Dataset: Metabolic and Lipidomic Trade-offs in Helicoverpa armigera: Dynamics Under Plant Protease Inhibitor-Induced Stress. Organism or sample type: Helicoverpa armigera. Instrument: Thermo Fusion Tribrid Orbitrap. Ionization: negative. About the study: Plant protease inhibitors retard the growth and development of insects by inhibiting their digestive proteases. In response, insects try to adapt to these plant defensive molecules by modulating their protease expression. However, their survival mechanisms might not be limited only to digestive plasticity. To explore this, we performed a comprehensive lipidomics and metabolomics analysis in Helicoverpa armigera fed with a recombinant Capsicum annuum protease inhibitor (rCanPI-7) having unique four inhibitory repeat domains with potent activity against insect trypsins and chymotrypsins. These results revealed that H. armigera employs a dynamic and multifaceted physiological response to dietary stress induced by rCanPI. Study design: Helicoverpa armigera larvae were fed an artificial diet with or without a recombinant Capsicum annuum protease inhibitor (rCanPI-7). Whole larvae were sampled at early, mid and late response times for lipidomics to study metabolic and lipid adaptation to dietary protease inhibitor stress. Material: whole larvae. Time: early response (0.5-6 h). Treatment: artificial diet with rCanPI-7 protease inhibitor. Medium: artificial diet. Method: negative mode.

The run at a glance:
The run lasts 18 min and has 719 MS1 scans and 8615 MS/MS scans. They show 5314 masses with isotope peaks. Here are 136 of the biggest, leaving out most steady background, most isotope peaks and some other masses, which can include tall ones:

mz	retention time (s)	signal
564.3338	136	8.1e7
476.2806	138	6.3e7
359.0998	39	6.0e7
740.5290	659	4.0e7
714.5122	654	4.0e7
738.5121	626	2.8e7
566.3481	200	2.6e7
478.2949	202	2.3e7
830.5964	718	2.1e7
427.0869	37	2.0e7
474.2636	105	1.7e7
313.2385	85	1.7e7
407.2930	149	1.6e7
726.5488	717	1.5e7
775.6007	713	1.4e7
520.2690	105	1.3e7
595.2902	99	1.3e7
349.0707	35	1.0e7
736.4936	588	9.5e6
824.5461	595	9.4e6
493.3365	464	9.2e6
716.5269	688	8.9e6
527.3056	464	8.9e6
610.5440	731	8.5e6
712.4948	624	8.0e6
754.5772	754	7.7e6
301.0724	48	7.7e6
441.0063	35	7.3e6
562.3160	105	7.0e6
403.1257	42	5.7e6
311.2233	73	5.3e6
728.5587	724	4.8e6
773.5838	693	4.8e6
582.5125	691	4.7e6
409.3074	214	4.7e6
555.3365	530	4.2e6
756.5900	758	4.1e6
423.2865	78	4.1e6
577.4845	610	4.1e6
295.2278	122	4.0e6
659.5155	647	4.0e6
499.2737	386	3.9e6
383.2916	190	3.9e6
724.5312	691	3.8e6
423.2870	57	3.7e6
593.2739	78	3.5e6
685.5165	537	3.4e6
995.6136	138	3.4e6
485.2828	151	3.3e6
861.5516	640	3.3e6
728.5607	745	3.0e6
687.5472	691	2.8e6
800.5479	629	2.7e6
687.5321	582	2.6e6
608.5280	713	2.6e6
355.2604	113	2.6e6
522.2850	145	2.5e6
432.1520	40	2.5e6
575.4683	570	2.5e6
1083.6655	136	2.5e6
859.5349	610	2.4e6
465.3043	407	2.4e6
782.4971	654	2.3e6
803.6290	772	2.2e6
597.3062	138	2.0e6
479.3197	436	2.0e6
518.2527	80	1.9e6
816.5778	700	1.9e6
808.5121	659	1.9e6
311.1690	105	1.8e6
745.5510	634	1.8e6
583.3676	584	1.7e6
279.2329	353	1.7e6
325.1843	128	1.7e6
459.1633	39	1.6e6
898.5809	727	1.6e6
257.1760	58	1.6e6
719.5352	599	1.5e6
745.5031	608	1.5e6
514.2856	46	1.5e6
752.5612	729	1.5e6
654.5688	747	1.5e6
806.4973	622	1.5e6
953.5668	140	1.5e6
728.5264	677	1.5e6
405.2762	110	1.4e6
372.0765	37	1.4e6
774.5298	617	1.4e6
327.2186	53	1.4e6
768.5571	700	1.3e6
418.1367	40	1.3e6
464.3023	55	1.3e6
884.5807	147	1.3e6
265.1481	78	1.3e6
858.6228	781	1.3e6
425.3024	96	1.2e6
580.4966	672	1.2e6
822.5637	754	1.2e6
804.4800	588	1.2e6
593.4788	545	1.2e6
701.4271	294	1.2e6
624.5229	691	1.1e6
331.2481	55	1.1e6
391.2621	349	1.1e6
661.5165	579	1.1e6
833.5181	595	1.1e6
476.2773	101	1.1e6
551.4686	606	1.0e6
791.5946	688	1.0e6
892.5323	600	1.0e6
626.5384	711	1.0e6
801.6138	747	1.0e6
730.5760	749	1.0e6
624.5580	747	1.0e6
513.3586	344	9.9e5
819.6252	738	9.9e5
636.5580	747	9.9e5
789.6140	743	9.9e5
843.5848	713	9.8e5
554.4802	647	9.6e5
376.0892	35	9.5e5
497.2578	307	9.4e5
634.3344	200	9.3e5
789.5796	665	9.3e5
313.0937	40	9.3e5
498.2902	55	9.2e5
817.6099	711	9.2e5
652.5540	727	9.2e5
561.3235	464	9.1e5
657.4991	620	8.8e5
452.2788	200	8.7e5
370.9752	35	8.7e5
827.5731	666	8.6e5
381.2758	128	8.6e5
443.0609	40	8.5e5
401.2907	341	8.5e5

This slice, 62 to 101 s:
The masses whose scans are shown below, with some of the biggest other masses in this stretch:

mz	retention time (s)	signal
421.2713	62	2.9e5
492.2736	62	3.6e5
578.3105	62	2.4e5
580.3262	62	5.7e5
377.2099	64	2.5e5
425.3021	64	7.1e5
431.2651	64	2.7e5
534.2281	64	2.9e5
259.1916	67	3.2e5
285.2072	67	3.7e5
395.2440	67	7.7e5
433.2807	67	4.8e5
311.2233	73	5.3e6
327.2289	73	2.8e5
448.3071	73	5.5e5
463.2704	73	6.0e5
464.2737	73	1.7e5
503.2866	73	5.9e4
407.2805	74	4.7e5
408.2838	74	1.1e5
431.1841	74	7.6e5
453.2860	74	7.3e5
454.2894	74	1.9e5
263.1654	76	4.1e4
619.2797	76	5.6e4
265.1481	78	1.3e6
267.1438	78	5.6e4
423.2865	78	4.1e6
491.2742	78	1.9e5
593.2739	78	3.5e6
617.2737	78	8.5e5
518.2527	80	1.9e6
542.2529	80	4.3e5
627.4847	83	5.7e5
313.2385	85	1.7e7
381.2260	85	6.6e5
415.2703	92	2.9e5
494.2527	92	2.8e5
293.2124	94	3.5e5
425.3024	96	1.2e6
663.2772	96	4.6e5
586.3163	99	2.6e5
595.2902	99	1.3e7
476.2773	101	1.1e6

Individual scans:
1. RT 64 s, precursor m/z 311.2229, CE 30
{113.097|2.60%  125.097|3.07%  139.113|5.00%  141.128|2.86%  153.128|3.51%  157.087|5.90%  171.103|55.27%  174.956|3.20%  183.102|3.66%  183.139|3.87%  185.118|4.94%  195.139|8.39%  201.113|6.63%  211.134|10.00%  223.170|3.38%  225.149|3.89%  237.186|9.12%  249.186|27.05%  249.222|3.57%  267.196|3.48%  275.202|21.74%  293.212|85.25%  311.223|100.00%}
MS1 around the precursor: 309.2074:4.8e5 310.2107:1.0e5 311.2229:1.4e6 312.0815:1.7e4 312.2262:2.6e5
Composition C18H31O4-; not identified further. Confidence 1.00.
Peak assignments:
139.113 C9H15O-
153.128 C10H17O-
157.087 C8H13O3-
171.103 C9H15O3-
183.102 C10H15O3-
183.139 C11H19O2-
185.118 C10H17O3-
195.139 C12H19O2-
201.113 C10H17O4-
211.134 C12H19O3-
225.149 C13H21O3- (loss of C5H10O)
237.186 C15H25O2- (loss of C3H6O2)
249.186 C16H25O2- (loss of C2H6O2)
249.222 C17H29O- (loss of CH2O3)
267.196 C16H27O3- (loss of C2H4O)
275.202 C18H27O2- (loss of 2 H2O)
293.212 C18H29O3- (loss of H2O)
311.223 C18H31O4- precursor

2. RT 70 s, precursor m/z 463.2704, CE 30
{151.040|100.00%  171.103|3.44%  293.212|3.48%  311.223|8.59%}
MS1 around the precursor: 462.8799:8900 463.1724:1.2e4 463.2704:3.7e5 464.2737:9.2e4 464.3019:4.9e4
C26H39O7-; most likely C26H40O7 as [M-H]-. No structure assigned. Confidence 0.85.
Peak assignments:
151.040 C8H7O3-
311.223 C18H31O4-

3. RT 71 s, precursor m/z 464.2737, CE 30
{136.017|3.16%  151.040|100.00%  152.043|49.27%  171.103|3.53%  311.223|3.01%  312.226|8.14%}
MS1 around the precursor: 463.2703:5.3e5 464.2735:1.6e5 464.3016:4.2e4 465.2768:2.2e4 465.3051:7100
C26H39O7-; most likely C26H40O7 as [M-H]-. No structure assigned. The selected precursor is its M+1 isotope peak. Confidence 0.80.

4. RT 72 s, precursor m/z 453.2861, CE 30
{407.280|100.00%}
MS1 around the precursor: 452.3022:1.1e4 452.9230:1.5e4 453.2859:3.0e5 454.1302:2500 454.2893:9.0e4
Composition C25H41O7-; not identified further. Confidence 0.99.
Peak assignments:
407.280 C24H39O5- (loss of CH2O2)

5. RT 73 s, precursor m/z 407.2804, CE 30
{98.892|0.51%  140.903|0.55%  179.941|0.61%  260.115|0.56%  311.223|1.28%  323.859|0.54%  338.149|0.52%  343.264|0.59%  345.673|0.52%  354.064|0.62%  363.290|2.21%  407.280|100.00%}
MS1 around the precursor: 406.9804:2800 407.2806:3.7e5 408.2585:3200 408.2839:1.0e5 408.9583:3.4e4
Elutes with scan 4, which has this ion among its fragments, so it may be a piece formed before the scan. From this scan alone: [M-H]- of C24H40O5; best candidate, uncertain: cholic acid, CC(CCC(=O)O)C1CCC2C3C(O)CC4CC(O)CCC4(C)C3CC(O)C12C.

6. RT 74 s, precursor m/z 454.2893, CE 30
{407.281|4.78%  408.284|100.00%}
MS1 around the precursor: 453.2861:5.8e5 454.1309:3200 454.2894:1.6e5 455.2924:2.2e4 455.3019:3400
Composition C25H41O7-; not identified further. The selected precursor is its M+1 isotope peak.

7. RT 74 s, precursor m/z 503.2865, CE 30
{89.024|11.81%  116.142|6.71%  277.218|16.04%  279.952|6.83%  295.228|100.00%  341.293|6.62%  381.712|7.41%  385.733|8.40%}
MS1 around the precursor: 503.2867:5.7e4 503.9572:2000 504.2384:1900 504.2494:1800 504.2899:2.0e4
Ion formula probably C25H43O10-. Confidence 0.74.
Peak assignments:
89.024 C3H5O3-
277.218 C18H29O2-
295.228 C18H31O3-

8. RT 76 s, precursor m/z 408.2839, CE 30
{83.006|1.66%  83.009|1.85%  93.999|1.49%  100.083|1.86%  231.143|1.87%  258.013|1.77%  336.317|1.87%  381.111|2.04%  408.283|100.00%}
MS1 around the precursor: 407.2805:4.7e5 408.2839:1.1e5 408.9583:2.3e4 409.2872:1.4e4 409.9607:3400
Composition C24H39O5-; not identified further. The selected precursor is its M+1 isotope peak.

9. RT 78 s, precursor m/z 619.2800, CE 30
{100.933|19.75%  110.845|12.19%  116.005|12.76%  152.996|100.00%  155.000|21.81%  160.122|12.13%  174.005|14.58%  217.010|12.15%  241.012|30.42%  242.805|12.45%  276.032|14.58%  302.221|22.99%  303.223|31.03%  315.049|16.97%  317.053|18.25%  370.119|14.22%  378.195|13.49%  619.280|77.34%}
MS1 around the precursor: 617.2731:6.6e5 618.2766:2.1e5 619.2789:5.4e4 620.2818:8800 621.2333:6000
A weak lead: LPI 20:5, C29H47O12P, [M-H]-. The selected precursor is its M+2 isotope peak. Confidence 0.67.

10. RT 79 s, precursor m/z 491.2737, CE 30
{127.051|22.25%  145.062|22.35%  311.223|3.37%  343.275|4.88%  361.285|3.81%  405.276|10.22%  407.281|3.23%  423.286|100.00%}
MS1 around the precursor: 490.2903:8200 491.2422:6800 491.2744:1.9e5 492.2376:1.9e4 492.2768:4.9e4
C24H40N2NaO7-; most likely C23H40N2O5 as [M-H+HCOONa]-. No structure assigned. This ion alone may not settle the call. Confidence 0.92.
Peak assignments:
127.051 C5H7N2O2-
145.062 C5H9N2O3-
343.275 C22H35N2O-

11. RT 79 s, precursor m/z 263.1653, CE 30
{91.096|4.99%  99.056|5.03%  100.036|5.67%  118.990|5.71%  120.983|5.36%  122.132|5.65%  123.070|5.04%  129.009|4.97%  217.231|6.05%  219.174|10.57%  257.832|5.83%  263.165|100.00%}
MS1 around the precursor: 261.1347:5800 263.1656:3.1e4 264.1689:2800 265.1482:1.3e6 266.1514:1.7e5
Composition C16H23O3-; not identified further. A better scan would help confirm this.

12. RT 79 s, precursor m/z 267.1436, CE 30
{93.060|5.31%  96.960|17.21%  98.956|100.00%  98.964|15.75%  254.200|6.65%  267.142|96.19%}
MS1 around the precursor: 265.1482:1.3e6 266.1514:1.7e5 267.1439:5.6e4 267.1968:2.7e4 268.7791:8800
Reads as inorganic or metal-containing ion. Confidence 0.80.

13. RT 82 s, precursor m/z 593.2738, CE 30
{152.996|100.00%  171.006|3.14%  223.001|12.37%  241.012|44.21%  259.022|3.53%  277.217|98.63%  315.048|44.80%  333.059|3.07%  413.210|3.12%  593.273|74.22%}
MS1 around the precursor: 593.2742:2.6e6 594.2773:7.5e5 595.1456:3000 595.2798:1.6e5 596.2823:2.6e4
Lipid: LPI 18:3 (C27H47O12P, [M-H]-).
Peak assignments:
152.996 C3H6O5P-
223.001 C6H8O7P-
241.012 C6H10O8P-
277.217 C18H29O2-
315.048 C9H16O10P-
593.273 C27H46O12P- precursor

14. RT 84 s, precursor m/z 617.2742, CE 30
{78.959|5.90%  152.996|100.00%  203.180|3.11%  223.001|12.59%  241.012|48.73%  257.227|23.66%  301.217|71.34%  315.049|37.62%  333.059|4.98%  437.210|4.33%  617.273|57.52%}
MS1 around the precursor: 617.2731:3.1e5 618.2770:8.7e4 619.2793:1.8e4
Lipid: LPI 20:5 (C29H47O12P, [M-H]-).
Peak assignments:
78.959 O3P-
152.996 C3H6O5P-
223.001 C6H8O7P-
241.012 C6H10O8P-
257.227 C19H29-
301.217 C20H29O2-
315.049 C9H16O10P-
437.210 C23H34O6P-
617.273 C29H46O12P- precursor

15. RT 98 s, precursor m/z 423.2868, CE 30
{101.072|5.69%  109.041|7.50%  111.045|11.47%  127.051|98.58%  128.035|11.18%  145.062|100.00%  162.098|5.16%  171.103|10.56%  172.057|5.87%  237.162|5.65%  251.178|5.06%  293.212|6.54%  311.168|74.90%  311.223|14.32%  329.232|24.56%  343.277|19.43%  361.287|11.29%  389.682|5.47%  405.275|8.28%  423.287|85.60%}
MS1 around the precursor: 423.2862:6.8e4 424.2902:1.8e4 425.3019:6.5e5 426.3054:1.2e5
This mass peaks at the same time as that of scan 10, and together they fit one molecule, C23H40N2O5, as [M-H+HCOONa]- there and [M-H]- here. That would make the ion C23H39N2O5-.
Peak assignments:
101.072 C4H9N2O-
109.041 C5H5N2O-
111.045 C6H7O2-
127.051 C5H7N2O2-
128.035 C5H6NO3-
145.062 C5H9N2O3-
171.103 C9H15O3-
237.162 C13H21N2O2-
293.212 C18H29O3-
311.223 C18H31O4-
329.232 C18H33O5- (loss of C5H6N2)
343.277 C22H35N2O- (loss of CH4O4)
361.287 C22H37N2O2- (loss of CH2O3)
405.275 C23H37N2O4- (loss of H2O)
423.287 C23H39N2O5- precursor

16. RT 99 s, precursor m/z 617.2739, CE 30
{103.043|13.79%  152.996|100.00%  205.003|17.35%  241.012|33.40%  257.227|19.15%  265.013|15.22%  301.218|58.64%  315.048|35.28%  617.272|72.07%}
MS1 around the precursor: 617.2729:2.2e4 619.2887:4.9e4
LPI 20:5, C29H47O12P, [M-H]-; lysophosphatidylinositol by its class-specific fragments.
Peak assignments:
152.996 C3H6O5P-
241.012 C6H10O8P-
257.227 C19H29-
301.218 C20H29O2-
315.048 C9H16O10P-
617.272 C29H46O12P- precursor

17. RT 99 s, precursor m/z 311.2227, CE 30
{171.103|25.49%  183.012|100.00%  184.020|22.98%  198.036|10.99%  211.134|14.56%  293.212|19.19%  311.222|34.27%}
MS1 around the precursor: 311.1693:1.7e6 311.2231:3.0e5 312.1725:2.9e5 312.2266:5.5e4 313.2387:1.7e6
Composition C18H31O4-; not identified further. The spectrum may be mixed.

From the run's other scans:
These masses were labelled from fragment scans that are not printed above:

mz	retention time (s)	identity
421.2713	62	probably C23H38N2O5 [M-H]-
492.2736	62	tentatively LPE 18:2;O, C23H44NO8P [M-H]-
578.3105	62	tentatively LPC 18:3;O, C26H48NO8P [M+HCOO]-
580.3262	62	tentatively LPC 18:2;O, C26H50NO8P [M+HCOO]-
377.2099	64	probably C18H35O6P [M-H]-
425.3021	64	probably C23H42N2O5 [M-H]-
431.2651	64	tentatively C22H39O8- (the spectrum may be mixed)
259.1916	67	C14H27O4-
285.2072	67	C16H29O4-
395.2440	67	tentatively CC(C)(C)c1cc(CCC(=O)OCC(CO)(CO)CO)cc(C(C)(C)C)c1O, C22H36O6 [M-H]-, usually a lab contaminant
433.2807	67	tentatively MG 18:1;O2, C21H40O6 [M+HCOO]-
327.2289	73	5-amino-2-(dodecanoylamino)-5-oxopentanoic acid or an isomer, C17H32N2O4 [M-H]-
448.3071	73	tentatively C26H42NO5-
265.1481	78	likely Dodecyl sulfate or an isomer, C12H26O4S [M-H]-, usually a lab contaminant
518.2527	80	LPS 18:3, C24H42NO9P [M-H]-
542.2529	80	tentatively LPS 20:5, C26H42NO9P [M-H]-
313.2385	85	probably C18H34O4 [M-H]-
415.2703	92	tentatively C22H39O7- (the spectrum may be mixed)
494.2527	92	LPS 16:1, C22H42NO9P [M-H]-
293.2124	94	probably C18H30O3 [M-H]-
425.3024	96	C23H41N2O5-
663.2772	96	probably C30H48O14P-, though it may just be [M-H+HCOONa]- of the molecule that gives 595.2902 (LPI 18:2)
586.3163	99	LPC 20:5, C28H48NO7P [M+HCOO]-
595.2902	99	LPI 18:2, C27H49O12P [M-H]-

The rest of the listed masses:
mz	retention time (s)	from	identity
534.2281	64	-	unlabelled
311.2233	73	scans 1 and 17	C18H31O4-
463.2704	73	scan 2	probably C26H40O7 [M-H]-
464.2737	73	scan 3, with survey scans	probably an isotope peak of 463.2704
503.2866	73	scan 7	tentatively C25H43O10-
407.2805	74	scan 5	tentatively cholic acid, C24H40O5 [M-H]-
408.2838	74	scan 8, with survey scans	probably an isotope peak of 407.2805
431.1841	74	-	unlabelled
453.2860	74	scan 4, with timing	probably [M+HCOO]- of the molecule that gives 407.2805 (tentatively cholic acid)
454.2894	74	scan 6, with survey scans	probably an isotope peak of 453.2860
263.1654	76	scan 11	probably C16H23O3-
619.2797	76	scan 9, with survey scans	probably an isotope peak of 617.2737
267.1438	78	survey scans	probably an isotope peak of 265.1481
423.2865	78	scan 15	probably C23H40N2O5 [M-H]-
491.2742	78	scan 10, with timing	probably [M-H+HCOONa]- of the molecule that gives 423.2865 (C23H40N2O5)
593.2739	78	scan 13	LPI 18:3, C27H47O12P [M-H]-
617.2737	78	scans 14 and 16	LPI 20:5, C29H47O12P [M-H]-
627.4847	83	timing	probably [2M-H]- of the molecule that gives 313.2385 (C18H34O4)
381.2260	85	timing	probably [M-H+HCOONa]- of the molecule that gives 313.2385 (C18H34O4)
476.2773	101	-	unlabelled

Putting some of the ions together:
- At 74 s, 2 masses probably come from one molecule, tentatively cholic acid (C24H40O5): 407.2805 [M-H]- and 453.2860 [M+HCOO]-.
- At 78 s, 2 masses probably come from one molecule, C23H40N2O5: 423.2865 [M-H]- and 491.2742 [M-H+HCOONa]-.
- At 85 s, 3 masses probably come from one molecule, C18H34O4: 313.2385 [M-H]-, 381.2260 [M-H+HCOONa]- and 627.4847 [2M-H]-.